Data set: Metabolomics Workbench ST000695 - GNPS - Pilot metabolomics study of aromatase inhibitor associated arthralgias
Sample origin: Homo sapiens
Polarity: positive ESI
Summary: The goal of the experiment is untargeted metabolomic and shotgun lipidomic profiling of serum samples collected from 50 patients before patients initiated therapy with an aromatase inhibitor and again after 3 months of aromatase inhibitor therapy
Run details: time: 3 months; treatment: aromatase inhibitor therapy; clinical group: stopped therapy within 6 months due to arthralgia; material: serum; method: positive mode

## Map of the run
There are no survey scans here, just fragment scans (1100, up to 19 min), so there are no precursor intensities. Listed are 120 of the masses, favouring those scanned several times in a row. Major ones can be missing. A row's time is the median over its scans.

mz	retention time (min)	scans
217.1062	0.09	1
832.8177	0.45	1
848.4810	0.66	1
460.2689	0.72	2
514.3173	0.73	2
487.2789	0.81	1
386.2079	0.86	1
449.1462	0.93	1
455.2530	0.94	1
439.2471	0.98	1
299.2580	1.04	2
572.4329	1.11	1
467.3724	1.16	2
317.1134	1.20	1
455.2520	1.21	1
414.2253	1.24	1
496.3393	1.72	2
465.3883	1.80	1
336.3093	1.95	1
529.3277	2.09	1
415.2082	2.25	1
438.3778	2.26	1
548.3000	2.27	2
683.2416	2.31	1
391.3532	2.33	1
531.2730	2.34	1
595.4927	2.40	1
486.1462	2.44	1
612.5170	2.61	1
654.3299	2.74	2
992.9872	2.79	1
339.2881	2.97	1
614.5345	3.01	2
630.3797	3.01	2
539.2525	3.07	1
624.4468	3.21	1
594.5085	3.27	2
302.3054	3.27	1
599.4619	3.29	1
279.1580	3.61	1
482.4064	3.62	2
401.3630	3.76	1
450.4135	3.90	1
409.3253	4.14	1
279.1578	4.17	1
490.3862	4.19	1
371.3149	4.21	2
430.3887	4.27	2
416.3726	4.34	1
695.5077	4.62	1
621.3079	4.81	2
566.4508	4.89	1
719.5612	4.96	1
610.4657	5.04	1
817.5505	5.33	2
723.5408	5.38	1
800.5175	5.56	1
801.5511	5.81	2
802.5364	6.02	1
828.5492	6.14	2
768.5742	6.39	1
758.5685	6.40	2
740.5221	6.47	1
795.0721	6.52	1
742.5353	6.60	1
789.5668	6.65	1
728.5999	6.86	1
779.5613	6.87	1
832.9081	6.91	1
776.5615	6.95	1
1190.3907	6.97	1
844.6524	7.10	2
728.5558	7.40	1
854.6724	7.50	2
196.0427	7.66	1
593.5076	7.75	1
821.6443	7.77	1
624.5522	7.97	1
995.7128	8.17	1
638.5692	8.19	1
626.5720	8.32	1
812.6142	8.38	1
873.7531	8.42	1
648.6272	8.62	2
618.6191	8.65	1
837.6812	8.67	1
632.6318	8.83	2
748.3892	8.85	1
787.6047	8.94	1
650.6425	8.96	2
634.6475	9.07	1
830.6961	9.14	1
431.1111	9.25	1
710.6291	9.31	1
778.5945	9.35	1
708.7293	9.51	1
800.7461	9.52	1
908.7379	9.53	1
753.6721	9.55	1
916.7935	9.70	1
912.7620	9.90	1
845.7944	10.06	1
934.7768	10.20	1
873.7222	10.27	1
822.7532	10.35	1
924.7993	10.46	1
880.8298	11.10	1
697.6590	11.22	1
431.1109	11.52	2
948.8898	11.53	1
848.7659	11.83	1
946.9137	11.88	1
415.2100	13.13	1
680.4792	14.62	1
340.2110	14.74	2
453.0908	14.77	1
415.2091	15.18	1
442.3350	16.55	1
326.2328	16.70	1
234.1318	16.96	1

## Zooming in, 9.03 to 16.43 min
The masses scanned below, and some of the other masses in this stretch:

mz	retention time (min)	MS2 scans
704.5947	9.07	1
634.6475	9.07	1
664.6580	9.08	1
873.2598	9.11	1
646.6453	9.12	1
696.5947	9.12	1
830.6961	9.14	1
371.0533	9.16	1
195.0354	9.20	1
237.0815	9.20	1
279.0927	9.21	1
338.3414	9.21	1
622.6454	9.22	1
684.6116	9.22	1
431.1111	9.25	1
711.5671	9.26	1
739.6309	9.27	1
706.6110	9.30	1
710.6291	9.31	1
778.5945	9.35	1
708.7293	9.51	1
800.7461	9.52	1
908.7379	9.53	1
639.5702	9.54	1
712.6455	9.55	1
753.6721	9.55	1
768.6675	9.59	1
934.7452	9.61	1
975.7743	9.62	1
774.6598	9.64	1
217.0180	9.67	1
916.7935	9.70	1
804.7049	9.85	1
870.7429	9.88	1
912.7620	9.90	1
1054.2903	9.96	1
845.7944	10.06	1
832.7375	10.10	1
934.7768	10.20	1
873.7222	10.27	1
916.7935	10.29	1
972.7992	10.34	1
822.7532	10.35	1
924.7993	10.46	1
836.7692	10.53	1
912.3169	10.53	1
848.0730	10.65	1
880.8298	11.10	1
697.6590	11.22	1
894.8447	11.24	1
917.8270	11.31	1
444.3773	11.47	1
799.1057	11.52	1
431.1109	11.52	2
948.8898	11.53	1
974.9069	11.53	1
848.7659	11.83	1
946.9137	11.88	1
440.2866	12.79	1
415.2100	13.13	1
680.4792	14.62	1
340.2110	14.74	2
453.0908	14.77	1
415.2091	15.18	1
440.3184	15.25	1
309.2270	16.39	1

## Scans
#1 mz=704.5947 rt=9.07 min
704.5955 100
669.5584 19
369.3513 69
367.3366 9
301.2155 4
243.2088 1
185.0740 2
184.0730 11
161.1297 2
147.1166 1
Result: Lipid CE 20:5;O (C47H74O3, [M+NH4]+); chains and positions are not fixed. Confidence 0.93.
Fragment ions:
301.2155 = C20H29O2+
367.3366 = C27H43+
369.3513 = C27H45+
669.5584 = C47H73O2+
704.5955 = C47H78NO3+ (precursor)

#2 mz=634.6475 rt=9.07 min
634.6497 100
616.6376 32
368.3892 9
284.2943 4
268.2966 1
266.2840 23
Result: Composition C42H84NO2+; not identified further. Confidence 1.00.
Fragment ions:
266.2840 = C18H36N+
284.2943 = C18H38NO+
368.3892 = C24H50NO+
616.6376 = C42H82NO+
634.6497 = C42H84NO2+ (precursor)

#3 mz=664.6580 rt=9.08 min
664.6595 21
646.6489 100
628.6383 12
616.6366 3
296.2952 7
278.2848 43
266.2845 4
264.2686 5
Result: Ion C43H86NO3+, likely [M+H]+ of C43H85NO3; structure open. Confidence 0.99.
Fragment ions:
264.2686 = C18H34N+
266.2845 = C18H36N+
278.2848 = C19H36N+
296.2952 = C19H38NO+
628.6383 = C43H82NO+
646.6489 = C43H84NO2+
664.6595 = C43H86NO3+ (precursor)

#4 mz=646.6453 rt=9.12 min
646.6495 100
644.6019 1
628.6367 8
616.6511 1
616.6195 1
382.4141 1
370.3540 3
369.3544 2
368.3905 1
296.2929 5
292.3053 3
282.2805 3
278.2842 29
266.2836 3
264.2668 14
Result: Appears at about the same time as scan 3, and together they fit one molecule, C43H85NO3, as [M+H]+ there and [M+H-H2O]+ here. That would make the ion C43H84NO2+.
Fragment ions:
266.2836 = C18H36N+
278.2842 = C19H36N+
282.2805 = C18H36NO+
628.6367 = C43H82NO+
646.6495 = C43H84NO2+ (precursor)

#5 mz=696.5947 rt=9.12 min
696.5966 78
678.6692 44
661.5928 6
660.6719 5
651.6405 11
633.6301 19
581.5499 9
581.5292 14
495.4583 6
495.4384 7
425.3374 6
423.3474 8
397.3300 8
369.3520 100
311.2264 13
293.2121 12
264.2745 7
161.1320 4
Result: Ion C45H78NO4+, likely [M+NH4]+ of C45H74O4; structure open. This scan alone may not settle the call. Confidence 0.80.
Fragment ions:
161.1320 = C12H17+
293.2121 = C18H29O3+
311.2264 = C21H29NO+•
369.3520 = C27H45+
397.3300 = C24H45O4+
423.3474 = C26H47O4+
495.4583 = C35H59O+
581.5292 = C40H69O2+
581.5499 = C37H73O4+
696.5966 = C45H78NO4+ (precursor)

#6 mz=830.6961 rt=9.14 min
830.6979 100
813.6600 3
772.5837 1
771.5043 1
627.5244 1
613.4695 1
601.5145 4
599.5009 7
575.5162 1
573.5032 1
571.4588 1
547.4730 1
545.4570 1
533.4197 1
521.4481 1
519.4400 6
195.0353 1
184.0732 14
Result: Level 3: PC O-40:1 | C48H96NO7P | [M+H]+.
Fragment ions:
184.0732 = C5H15NO4P+
573.5032 = C34H70O4P+
575.5162 = C34H72O4P+
830.6979 = C48H97NO7P+ (precursor)

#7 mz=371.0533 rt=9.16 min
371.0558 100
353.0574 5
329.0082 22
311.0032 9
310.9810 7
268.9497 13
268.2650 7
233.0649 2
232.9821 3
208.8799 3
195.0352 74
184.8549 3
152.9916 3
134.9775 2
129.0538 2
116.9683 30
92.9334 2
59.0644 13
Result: Likely metal adduct ion. This scan alone may not settle the call. Confidence 0.68.

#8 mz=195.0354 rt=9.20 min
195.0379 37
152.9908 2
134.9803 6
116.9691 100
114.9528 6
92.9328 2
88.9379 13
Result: Likely inorganic or metal-containing ion. Confidence 0.80.

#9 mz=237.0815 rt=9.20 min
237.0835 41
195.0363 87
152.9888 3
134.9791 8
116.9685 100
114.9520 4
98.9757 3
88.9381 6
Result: Likely inorganic or metal-containing ion. Confidence 0.93.

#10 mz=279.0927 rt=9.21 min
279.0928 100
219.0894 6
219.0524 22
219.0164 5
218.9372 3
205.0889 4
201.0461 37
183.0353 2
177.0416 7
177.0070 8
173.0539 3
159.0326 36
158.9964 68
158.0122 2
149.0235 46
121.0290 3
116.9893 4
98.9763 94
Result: Composition C18H16OP+; not identified further. Much of the strong signal is not assigned to this ion.

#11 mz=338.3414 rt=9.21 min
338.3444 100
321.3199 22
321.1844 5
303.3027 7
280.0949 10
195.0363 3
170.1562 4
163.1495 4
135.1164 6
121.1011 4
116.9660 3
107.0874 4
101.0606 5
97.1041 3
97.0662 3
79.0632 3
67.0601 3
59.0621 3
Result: Composition C22H44NO+; not identified further.

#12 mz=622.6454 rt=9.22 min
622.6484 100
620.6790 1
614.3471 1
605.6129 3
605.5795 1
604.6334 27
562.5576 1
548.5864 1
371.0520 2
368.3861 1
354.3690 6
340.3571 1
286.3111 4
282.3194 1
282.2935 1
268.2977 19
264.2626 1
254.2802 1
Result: Composition C41H84NO2+; not identified further. This scan alone may not settle the call.

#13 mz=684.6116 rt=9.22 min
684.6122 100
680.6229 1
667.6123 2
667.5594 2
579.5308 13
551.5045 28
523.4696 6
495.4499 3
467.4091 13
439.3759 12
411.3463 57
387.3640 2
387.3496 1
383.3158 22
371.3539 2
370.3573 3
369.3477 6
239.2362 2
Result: Level 3: TG 38:0 | C41H78O6 | [M+NH4]+. Sum composition; the individual chains are not resolved.
Fragment ions:
239.2362 = C16H31O+
383.3158 = C23H43O4+
411.3463 = C25H47O4+
467.4091 = C29H55O4+
551.5045 = C35H67O4+
684.6122 = C41H82NO6+ (precursor)

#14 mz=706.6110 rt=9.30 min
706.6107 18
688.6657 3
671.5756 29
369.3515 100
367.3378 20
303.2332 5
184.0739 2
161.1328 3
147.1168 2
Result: Lipid CE 20:4;O (C47H76O3, [M+NH4]+); chains and positions are not fixed. Confidence 0.99.
Fragment ions:
303.2332 = C20H31O2+
367.3378 = C27H43+
369.3515 = C27H45+
671.5756 = C47H75O2+
706.6107 = C47H80NO3+ (precursor)

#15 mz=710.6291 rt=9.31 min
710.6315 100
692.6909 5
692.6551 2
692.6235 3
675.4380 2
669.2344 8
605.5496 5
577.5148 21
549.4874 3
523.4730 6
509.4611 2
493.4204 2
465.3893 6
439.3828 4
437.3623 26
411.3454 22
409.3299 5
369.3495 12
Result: [M+NH4]+ of TG 40:1, C43H80O6 (rule-based lipid annotation). Only the total of carbons and double bonds is known.
Fragment ions:
409.3299 = C25H45O4+
411.3454 = C25H47O4+
437.3623 = C27H49O4+
509.4611 = C32H61O4+
523.4730 = C33H63O4+
549.4874 = C35H65O4+
605.5496 = C39H73O4+
692.6235 = C43H82NO5+
710.6315 = C43H84NO6+ (precursor)

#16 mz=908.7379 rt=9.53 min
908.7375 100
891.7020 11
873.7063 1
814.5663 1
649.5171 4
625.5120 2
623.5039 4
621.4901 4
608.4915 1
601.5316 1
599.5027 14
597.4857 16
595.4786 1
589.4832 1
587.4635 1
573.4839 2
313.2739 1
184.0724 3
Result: Ion C57H98NO7+, likely [M+NH4]+ of C57H94O7; structure open. Confidence 0.93.
Fragment ions:
313.2739 = C19H37O3+
589.4832 = C37H65O5+
597.4857 = C39H65O4+
599.5027 = C39H67O4+
608.4915 = C36H66NO6+
621.4901 = C41H65O4+
623.5039 = C41H67O4+
625.5120 = C40H67NO4+•
649.5171 = C43H69O4+
908.7375 = C57H98NO7+ (precursor)

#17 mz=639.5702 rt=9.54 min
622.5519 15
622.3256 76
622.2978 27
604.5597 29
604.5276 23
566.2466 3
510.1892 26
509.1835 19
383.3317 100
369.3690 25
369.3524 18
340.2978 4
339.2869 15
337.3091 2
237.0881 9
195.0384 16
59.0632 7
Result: Tentative composition C43H75O3+. This scan alone may not settle the call.

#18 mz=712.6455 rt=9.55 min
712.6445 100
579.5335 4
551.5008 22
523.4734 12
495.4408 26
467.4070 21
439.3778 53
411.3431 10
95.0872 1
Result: [M+NH4]+ of TG 40:0, C43H82O6 (rule-based lipid annotation). Sum composition; the individual chains are not resolved.
Fragment ions:
439.3778 = C27H51O4+
495.4408 = C31H59O4+
523.4734 = C33H63O4+
579.5335 = C37H71O4+
712.6445 = C43H86NO6+ (precursor)

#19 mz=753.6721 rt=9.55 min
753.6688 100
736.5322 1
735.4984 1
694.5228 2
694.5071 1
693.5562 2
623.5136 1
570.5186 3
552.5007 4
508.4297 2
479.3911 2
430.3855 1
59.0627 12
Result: Tentative composition C45H89N2O6+. Another ion of the same compound would help confirm this.

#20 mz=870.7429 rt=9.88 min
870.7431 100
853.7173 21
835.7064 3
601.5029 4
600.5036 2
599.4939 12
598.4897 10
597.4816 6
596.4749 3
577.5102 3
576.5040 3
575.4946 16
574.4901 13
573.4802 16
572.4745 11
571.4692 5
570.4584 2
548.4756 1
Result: Tentative composition C55H98NO6+. The selected precursor is its M+2 isotope peak. Confidence 0.77.

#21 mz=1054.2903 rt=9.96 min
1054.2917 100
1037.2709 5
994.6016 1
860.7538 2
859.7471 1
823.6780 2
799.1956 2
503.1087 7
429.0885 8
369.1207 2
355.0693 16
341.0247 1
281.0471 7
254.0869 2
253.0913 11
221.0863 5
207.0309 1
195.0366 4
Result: Likely siloxane background ion. Confidence 0.95.

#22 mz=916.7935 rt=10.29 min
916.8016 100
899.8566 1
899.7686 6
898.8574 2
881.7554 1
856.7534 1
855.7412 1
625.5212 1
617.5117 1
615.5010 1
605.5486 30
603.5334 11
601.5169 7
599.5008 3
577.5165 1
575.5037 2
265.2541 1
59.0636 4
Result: Tentative composition C57H106NO7+.
Fragment ions:
575.5037 = C37H67O4+
601.5169 = C39H69O4+
603.5334 = C39H71O4+
605.5486 = C39H73O4+
899.7686 = C57H103O7+
916.8016 = C57H106NO7+ (precursor)

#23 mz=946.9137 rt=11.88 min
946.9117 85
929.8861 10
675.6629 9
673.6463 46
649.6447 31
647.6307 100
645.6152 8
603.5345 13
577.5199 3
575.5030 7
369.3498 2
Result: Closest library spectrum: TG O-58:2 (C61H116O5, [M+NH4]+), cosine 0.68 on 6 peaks; too weak to name it.

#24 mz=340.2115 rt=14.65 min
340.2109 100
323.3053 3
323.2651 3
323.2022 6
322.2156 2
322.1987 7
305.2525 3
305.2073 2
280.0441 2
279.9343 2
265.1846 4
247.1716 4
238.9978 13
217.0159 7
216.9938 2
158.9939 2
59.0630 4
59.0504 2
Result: No confident match or formula.

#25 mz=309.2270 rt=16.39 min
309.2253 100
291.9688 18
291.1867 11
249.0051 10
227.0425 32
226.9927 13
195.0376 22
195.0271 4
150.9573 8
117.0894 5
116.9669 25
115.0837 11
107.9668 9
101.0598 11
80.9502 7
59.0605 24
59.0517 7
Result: Tentative composition C15H33O6+. This spectrum alone may not be enough to confirm it.

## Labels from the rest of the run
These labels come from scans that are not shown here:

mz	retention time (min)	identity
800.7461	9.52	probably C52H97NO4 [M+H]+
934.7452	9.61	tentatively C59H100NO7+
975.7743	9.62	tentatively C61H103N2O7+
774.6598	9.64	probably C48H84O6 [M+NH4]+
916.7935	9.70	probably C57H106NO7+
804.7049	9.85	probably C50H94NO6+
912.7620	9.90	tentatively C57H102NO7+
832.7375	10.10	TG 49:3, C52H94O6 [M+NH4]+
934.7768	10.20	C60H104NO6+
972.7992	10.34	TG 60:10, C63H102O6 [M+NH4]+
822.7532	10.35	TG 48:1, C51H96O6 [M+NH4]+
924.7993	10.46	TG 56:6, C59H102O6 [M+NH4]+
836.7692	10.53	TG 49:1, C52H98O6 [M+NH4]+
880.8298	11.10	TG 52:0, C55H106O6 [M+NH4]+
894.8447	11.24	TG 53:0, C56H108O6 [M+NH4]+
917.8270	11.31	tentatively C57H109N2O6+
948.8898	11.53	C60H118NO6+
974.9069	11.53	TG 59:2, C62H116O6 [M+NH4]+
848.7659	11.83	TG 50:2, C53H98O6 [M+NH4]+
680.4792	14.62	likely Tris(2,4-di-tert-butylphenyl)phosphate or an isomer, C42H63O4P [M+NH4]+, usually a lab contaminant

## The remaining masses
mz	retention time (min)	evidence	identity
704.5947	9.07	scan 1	CE 20:5;O, C47H74O3 [M+NH4]+
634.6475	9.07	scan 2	C42H84NO2+
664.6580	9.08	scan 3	probably C43H85NO3 [M+H]+
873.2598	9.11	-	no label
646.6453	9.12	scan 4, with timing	probably [M+H-H2O]+ of the molecule that gives 664.6580 (C43H85NO3)
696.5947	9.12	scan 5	probably C45H74O4 [M+NH4]+
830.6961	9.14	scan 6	PC O-40:1, C48H96NO7P [M+H]+
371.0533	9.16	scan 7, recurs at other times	probably a metal adduct ion (perhaps background, or a peak's tail)
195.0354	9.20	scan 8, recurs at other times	probably an inorganic or metal-containing ion (perhaps background, or a peak's tail)
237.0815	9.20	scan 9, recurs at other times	probably an inorganic or metal-containing ion (perhaps background, or a peak's tail)
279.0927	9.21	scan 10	probably C18H16OP+ (the spectrum may be mixed)
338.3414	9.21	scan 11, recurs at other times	probably C22H44NO+ (perhaps background, or a peak's tail)
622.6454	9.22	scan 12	probably C41H84NO2+
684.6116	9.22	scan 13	TG 38:0, C41H78O6 [M+NH4]+
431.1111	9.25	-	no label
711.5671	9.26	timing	probably [M+Na]+ of the molecule that gives 706.6110 (CE 20:4;O)
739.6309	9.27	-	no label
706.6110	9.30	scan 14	CE 20:4;O, C47H76O3 [M+NH4]+
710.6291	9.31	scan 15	TG 40:1, C43H80O6 [M+NH4]+
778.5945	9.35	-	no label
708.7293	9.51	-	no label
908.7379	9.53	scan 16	probably C57H94O7 [M+NH4]+
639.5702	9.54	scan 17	tentatively C43H75O3+
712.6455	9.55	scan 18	TG 40:0, C43H82O6 [M+NH4]+
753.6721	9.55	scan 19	tentatively C45H89N2O6+
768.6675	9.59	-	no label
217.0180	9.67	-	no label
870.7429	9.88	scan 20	perhaps an isotope peak of C55H98NO6+
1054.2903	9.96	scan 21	probably a siloxane background ion
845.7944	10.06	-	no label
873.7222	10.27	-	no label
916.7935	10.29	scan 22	tentatively C57H106NO7+
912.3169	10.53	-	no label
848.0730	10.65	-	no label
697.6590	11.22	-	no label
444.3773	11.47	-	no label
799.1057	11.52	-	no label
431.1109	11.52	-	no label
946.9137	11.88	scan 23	no label
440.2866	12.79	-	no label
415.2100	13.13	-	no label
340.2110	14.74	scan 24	no label
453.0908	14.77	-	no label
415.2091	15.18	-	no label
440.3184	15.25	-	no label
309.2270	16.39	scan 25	tentatively C15H33O6+

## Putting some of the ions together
- At 9.08 min, 2 masses probably come from one molecule, C43H85NO3: 664.6580 [M+H]+ and 646.6453 [M+H-H2O]+.
- At 9.30 min, 2 masses probably come from one molecule, CE 20:4;O (C47H76O3): 706.6110 [M+NH4]+ and 711.5671 [M+Na]+.